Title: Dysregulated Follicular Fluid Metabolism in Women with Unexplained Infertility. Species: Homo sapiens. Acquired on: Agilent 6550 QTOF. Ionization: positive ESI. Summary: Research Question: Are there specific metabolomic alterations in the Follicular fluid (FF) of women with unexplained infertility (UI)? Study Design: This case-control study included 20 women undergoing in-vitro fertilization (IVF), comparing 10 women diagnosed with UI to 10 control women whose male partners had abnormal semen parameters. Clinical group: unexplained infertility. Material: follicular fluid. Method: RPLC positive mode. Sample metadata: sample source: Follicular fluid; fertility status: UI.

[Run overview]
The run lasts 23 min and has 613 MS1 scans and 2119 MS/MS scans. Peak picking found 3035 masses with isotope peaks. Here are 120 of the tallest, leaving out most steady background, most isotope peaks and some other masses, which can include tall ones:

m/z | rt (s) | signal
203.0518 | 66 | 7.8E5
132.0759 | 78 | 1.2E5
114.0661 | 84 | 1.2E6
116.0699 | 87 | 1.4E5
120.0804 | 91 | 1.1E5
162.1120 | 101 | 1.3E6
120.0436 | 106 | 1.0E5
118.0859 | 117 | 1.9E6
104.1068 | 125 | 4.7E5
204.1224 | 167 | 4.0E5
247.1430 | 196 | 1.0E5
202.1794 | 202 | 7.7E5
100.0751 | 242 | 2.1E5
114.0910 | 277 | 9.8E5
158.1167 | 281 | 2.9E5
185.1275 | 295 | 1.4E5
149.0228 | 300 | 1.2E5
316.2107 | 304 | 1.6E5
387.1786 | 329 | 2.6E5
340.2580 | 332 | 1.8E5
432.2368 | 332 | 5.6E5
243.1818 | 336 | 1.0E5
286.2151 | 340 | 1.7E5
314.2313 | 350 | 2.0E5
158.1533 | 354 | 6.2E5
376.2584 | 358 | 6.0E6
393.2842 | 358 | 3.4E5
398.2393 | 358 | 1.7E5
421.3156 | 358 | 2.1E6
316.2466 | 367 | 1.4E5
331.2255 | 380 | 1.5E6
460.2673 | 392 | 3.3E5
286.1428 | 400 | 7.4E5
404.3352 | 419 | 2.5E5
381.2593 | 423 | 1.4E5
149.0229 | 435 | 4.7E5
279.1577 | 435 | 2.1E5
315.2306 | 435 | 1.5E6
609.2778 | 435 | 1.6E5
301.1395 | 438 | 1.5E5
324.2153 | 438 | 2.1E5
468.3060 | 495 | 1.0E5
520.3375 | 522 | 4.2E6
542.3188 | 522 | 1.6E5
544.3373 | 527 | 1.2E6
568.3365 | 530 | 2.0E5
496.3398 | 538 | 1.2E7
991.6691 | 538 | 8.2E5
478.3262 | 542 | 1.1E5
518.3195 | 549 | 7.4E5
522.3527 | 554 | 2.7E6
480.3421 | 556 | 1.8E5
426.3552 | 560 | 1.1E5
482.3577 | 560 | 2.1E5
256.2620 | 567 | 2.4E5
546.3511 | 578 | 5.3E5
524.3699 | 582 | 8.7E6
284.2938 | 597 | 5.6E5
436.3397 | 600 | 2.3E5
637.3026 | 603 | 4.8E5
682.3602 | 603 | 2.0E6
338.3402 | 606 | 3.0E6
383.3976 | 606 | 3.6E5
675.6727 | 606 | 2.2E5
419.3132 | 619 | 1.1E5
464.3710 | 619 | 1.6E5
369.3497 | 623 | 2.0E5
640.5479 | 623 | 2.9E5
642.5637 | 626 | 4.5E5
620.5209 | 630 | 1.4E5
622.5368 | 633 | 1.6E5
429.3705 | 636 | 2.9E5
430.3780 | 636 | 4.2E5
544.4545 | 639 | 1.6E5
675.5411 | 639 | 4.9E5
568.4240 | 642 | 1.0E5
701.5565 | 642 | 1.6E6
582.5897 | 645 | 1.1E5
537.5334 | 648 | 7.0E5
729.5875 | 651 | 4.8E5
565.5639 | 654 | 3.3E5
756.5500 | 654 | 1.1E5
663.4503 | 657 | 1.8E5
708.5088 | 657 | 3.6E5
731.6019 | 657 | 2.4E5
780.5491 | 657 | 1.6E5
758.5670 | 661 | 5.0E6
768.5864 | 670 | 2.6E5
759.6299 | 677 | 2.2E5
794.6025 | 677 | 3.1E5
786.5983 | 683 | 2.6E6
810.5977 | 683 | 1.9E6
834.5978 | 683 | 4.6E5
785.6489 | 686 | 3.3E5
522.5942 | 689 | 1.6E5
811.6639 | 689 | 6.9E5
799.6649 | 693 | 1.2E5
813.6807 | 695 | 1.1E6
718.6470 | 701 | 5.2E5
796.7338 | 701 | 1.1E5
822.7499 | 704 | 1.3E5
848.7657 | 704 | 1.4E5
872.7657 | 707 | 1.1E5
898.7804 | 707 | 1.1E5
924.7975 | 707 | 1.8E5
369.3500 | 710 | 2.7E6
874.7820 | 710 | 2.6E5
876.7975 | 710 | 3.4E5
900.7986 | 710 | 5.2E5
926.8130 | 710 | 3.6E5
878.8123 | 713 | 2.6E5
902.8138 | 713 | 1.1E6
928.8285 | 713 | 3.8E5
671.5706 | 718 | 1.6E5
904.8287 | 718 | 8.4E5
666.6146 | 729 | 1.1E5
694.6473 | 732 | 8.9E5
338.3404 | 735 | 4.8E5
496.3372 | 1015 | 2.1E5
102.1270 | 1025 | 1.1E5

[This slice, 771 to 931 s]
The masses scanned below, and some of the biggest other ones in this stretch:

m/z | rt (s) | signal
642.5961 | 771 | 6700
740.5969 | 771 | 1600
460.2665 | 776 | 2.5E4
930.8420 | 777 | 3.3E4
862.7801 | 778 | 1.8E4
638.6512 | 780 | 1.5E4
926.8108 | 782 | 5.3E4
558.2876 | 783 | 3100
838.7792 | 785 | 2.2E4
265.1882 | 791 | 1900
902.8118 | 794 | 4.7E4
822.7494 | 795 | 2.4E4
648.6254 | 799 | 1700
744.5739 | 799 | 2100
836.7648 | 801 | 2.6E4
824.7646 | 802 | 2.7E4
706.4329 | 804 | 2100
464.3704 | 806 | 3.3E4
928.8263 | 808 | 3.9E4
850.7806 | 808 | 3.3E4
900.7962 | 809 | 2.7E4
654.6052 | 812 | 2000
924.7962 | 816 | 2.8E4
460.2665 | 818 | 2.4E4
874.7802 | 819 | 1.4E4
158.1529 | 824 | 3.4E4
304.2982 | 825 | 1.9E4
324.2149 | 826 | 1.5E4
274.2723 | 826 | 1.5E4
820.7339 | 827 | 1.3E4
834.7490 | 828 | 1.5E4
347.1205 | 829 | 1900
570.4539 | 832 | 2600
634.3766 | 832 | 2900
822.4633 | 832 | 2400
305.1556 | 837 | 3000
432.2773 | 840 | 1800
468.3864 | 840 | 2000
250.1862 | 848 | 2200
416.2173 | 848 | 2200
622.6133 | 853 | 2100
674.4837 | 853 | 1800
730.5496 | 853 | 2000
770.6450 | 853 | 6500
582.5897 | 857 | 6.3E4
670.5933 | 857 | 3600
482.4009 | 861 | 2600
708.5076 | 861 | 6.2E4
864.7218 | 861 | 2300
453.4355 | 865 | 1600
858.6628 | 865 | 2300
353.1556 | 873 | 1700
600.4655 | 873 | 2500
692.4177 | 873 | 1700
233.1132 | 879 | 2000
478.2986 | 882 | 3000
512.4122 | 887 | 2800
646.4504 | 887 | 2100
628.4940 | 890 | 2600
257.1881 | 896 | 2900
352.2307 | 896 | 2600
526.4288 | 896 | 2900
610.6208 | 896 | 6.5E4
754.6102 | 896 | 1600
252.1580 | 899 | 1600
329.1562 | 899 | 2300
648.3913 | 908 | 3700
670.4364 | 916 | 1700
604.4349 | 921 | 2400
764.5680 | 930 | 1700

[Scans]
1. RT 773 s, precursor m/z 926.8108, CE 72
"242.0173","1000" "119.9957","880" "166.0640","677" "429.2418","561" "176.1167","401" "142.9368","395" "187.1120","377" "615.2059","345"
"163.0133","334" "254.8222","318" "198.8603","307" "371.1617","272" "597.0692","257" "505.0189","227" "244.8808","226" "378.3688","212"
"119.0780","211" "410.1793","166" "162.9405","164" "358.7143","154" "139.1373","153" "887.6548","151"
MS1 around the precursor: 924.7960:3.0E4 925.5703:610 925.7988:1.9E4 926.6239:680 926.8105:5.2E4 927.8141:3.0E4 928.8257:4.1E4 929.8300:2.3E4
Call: Ion formula probably C59H108NO6+. Much of the strong signal is not assigned to this ion.

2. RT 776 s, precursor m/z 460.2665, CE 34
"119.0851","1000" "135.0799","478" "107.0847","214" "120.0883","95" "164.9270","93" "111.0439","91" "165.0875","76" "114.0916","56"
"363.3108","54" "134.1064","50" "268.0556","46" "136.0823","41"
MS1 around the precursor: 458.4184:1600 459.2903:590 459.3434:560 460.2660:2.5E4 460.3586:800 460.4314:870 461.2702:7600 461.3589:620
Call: Fragments with one fitting formula: 135.0799 C9H11O+, 119.0851 C9H11+, 111.0439 C6H7O2+, 107.0847 C8H11+. Formula: undetermined. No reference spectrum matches.

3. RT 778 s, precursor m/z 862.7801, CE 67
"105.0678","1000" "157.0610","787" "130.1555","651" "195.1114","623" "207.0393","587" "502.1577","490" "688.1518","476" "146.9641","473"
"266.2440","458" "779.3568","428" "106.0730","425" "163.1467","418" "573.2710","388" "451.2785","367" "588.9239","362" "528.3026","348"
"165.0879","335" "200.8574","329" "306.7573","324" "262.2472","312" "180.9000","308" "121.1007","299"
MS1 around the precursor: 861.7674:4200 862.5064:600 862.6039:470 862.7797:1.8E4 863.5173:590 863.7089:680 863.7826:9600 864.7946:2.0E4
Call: Ion formula probably C54H104NO6+. Much of the strong signal is not assigned to this ion.

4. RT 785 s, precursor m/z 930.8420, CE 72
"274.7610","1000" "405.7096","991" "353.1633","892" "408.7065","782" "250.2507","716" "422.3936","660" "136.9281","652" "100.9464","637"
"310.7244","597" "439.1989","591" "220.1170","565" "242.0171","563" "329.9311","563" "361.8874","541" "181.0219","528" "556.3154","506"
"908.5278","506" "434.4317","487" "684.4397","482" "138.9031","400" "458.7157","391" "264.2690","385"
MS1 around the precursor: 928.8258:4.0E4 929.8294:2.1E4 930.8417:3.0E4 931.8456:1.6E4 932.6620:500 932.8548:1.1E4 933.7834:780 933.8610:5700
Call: Ion formula probably C59H112NO6+. Much of the strong signal is not assigned to this ion.

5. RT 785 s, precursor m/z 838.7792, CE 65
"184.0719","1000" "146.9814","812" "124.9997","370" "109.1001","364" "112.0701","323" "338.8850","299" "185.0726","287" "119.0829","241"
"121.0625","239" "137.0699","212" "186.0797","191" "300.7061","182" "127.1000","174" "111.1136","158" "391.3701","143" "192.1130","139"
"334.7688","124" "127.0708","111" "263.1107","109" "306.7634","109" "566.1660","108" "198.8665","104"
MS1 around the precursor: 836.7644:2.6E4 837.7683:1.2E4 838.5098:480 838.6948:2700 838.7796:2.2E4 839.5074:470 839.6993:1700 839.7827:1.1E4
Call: Fragments with one fitting formula: 137.0699 C7H9N2O+, 109.1001 C8H13+. Formula: undetermined. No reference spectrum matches.

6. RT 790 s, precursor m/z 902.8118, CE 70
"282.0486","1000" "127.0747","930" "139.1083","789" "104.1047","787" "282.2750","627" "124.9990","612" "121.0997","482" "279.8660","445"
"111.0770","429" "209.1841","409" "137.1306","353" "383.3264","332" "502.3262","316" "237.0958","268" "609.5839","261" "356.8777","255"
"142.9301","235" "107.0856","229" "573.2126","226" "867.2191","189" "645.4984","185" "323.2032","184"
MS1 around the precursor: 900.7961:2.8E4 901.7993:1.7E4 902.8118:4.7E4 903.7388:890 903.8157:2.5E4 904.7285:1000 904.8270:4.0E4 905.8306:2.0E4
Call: Ion formula probably C57H108NO6+. This scan alone may not settle the call. Much of the strong signal is not assigned to this ion.

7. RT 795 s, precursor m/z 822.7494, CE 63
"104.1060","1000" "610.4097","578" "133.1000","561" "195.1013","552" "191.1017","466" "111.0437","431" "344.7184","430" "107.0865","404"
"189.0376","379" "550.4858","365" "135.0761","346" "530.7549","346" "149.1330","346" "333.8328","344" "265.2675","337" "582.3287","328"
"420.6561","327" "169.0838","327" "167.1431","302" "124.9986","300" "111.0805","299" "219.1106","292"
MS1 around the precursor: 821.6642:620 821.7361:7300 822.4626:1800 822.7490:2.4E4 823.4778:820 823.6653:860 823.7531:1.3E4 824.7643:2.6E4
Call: Ion formula probably C51H100NO6+.

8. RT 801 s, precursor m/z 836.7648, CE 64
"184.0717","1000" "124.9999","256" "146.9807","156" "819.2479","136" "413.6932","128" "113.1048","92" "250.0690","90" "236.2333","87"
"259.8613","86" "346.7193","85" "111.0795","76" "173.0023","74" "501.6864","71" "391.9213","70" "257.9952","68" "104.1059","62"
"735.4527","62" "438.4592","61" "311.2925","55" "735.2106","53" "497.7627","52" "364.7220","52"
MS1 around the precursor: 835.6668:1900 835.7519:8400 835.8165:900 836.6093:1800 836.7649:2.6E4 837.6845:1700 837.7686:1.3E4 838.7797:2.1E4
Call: Fragments with one fitting formula: 111.0795 C7H11O+, 104.1059 C5H14NO+. Formula: undetermined. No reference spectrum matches.

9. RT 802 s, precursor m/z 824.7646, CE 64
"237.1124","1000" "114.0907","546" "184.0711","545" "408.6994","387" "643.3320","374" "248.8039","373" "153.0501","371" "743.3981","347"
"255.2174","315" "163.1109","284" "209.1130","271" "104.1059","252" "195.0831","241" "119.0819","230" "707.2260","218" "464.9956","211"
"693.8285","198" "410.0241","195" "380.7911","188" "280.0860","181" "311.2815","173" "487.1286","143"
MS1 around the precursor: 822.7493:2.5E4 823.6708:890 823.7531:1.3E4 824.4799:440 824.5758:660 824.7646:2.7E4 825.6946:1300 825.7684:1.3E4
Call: Fragments with one fitting formula: 163.1109 C11H15O+, 114.0907 C6H12NO+, 104.1059 C5H14NO+. Formula: undetermined. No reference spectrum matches.

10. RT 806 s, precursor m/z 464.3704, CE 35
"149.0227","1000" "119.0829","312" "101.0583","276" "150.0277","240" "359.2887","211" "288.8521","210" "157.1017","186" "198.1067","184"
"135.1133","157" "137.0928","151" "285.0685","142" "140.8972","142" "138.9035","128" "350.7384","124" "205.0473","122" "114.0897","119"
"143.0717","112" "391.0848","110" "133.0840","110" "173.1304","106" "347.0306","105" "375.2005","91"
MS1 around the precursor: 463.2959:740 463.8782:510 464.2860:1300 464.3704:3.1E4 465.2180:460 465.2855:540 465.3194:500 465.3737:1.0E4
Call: Ion formula probably C28H50NO4+. Much of the strong signal is not assigned to this ion.

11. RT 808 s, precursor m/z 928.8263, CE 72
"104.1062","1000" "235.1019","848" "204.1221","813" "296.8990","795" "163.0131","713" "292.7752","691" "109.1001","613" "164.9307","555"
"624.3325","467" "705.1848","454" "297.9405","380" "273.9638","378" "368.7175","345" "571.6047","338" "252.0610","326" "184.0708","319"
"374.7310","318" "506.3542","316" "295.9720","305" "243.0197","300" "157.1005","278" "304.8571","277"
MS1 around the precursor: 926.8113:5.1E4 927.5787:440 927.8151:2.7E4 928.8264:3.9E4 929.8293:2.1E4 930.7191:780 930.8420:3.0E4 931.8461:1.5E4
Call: Fragments with one fitting formula: 157.1005 C12H13+, 109.1001 C8H13+, 104.1062 C5H14NO+. Formula: undetermined. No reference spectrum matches.

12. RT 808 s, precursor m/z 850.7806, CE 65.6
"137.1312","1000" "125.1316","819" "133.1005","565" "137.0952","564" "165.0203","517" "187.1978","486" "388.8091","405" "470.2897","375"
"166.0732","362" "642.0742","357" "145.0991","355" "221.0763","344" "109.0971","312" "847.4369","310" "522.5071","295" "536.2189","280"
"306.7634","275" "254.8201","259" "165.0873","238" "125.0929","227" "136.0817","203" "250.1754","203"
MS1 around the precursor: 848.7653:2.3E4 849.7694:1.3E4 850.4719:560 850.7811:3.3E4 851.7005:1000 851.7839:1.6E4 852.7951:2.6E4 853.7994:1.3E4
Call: Ion formula probably C53H104NO6+. Much of the strong signal is not assigned to this ion.

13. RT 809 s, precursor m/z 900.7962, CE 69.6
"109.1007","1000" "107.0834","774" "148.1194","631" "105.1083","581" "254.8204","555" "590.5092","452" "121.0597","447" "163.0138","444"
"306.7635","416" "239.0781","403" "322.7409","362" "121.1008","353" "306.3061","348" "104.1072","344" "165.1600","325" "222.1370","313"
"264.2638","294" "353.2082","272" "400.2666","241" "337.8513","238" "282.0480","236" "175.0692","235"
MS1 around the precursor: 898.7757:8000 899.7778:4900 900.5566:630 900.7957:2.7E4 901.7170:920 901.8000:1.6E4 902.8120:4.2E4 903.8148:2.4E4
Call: Composition C57H106NO6+; not identified further. Much of the strong signal is not assigned to this ion.

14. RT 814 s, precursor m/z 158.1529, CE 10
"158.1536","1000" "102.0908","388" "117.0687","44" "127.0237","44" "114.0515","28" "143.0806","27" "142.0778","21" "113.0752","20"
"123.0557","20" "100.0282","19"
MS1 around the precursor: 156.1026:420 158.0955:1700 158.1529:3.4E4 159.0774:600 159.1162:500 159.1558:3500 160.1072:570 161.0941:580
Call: Neutral losses: C4H8 to 102.0908. Ion formula probably C9H20NO+. This scan alone may not settle the call. Estimated probability 0.85.

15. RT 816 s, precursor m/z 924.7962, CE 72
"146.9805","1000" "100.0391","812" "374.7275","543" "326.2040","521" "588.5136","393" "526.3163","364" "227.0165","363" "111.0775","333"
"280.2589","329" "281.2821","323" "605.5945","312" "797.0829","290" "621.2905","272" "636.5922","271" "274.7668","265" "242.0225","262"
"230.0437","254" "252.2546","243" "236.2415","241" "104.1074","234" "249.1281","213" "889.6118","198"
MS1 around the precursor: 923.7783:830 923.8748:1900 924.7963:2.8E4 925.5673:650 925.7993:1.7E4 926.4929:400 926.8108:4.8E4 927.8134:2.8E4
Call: Composition C57H107NNaO6+; not identified further. Another ion of the same compound would help confirm this.

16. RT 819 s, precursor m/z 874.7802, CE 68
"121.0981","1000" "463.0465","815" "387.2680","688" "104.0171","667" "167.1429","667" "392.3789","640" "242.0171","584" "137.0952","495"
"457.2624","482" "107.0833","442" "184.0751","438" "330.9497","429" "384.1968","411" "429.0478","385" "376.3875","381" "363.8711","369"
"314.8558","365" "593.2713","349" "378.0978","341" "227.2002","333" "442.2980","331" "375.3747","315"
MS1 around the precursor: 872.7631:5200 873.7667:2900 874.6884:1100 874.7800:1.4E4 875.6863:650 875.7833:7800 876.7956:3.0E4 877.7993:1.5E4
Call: Fragments with one fitting formula: 137.0952 C9H13O+. Formula: undetermined. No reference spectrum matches.

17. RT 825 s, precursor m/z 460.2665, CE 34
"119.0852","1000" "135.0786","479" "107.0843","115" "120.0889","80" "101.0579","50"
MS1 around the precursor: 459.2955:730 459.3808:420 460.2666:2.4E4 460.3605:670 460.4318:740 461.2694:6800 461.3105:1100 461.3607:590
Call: Fragments with one fitting formula: 119.0852 C9H11+, 107.0843 C8H11+. Formula: undetermined. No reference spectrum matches.

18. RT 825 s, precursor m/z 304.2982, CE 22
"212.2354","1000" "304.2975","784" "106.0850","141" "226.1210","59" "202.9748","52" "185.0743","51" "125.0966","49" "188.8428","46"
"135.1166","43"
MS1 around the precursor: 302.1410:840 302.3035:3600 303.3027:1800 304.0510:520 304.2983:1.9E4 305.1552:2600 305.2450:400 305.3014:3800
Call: Tentatively Benzododecinium, CCCCCCCCCCCC[N+](C)(C)Cc1ccccc1 or a related isomer (C21H38N, [M]+). Estimated probability 0.57. Likely class: Benzene and substituted derivatives.

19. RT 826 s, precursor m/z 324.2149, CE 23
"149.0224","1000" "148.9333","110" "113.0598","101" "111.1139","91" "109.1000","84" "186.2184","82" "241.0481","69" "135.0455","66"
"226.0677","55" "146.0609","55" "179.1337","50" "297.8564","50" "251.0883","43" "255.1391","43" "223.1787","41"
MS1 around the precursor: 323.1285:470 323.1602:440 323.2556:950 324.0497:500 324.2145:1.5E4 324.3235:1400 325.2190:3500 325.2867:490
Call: Ion formula probably C18H30NO4+. Estimated probability 0.84. Likely class: Benzene and substituted derivatives.

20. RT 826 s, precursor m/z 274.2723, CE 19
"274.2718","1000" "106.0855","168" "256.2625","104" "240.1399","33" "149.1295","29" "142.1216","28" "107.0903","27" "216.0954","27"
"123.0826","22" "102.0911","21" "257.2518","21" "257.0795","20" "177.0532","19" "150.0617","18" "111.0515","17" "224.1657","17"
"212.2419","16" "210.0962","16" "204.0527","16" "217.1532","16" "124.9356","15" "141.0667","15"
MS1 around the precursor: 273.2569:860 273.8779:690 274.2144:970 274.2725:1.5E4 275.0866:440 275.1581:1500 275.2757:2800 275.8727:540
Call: Neutral losses: H2O to 256.2625. Ion formula probably C16H36NO2+. Estimated probability 0.87.
Candidates, with the chance of each:
- Palmitic acid, CCCCCCCCCCCCCCCC(=O)O as [M+NH4]+ 0.25
- Lauryldiethanolamine, CCCCCCCCCCCCN(CCO)CCO as [M+H]+ 0.07
- Methyl pentadecanoate, CCCCCCCCCCCCCCC(=O)OC as [M+NH4]+ 0.05
- something else 0.63

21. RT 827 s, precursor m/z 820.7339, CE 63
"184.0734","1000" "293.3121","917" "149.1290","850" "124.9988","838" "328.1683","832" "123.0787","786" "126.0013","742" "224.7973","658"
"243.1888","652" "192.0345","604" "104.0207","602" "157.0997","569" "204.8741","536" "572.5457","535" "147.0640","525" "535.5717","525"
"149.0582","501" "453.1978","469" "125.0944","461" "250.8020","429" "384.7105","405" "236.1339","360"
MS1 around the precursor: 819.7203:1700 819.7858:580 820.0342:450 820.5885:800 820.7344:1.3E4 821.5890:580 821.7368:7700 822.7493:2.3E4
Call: Fragments with one fitting formula: 157.0997 C12H13+. Formula: undetermined. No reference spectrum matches.

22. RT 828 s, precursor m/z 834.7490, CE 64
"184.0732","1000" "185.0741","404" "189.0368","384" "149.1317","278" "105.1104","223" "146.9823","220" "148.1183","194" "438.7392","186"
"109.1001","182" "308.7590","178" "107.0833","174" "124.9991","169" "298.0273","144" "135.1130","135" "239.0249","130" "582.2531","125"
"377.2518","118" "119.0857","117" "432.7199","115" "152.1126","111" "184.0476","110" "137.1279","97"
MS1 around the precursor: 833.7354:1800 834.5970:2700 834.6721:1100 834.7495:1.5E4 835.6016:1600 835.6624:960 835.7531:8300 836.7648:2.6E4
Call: Fragments with one fitting formula: 149.1317 C11H17+, 109.1001 C8H13+. Formula: undetermined. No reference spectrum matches.

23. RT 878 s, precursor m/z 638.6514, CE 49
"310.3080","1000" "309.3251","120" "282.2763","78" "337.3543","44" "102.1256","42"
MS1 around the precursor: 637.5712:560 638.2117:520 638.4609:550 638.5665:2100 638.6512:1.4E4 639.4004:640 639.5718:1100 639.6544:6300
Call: Ranked ion formulas (unconfirmed): C40H84N3O2+, score 0.26. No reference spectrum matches.

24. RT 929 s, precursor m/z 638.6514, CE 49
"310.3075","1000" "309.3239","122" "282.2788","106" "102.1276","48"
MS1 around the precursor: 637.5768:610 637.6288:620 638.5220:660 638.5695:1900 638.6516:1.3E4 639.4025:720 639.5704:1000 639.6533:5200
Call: Ranked ion formulas (unconfirmed): C40H84N3O2+, score 0.20. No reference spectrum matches.

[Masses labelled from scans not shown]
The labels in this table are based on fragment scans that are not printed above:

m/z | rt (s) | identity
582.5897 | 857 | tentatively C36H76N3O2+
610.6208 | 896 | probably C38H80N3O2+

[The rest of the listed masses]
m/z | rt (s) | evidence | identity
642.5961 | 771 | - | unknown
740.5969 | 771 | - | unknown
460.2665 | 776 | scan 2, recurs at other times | unknown (perhaps background, or a peak's tail)
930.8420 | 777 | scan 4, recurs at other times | tentatively C59H112NO6+ (the spectrum may be mixed) (perhaps background, or a peak's tail)
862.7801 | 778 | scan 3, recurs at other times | tentatively C54H104NO6+ (the spectrum may be mixed) (perhaps background, or a peak's tail)
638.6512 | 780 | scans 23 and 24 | unknown
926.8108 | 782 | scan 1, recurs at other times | tentatively C59H108NO6+ (the spectrum may be mixed) (perhaps background, or a peak's tail)
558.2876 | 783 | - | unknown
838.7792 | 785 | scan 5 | unknown
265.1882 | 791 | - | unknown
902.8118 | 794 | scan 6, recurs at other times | tentatively C57H108NO6+ (the spectrum may be mixed) (perhaps background, or a peak's tail)
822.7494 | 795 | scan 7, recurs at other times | tentatively C51H100NO6+ (perhaps background, or a peak's tail)
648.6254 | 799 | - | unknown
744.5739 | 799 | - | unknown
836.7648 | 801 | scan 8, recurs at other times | unknown (perhaps background, or a peak's tail)
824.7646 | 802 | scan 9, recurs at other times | unknown (perhaps background, or a peak's tail)
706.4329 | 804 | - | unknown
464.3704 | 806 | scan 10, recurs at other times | tentatively C28H50NO4+ (the spectrum may be mixed) (perhaps background, or a peak's tail)
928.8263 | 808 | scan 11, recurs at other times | unknown (perhaps background, or a peak's tail)
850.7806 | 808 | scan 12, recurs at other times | tentatively C53H104NO6+ (the spectrum may be mixed) (perhaps background, or a peak's tail)
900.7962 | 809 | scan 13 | probably C57H106NO6+ (the spectrum may be mixed)
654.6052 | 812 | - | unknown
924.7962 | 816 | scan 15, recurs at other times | probably C57H107NNaO6+ (perhaps background, or a peak's tail)
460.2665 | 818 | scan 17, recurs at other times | unknown (perhaps background, or a peak's tail)
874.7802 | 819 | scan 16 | unknown
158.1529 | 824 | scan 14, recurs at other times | tentatively C9H20NO+ (perhaps background, or a peak's tail)
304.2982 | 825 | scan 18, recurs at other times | tentatively Benzododecinium or an isomer, C21H38N [M]+, usually a lab contaminant (perhaps background, or a peak's tail)
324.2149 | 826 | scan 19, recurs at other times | tentatively C18H30NO4+ (perhaps background, or a peak's tail)
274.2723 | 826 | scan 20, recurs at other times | tentatively C16H36NO2+ (perhaps background, or a peak's tail)
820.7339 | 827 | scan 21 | unknown
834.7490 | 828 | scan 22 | unknown
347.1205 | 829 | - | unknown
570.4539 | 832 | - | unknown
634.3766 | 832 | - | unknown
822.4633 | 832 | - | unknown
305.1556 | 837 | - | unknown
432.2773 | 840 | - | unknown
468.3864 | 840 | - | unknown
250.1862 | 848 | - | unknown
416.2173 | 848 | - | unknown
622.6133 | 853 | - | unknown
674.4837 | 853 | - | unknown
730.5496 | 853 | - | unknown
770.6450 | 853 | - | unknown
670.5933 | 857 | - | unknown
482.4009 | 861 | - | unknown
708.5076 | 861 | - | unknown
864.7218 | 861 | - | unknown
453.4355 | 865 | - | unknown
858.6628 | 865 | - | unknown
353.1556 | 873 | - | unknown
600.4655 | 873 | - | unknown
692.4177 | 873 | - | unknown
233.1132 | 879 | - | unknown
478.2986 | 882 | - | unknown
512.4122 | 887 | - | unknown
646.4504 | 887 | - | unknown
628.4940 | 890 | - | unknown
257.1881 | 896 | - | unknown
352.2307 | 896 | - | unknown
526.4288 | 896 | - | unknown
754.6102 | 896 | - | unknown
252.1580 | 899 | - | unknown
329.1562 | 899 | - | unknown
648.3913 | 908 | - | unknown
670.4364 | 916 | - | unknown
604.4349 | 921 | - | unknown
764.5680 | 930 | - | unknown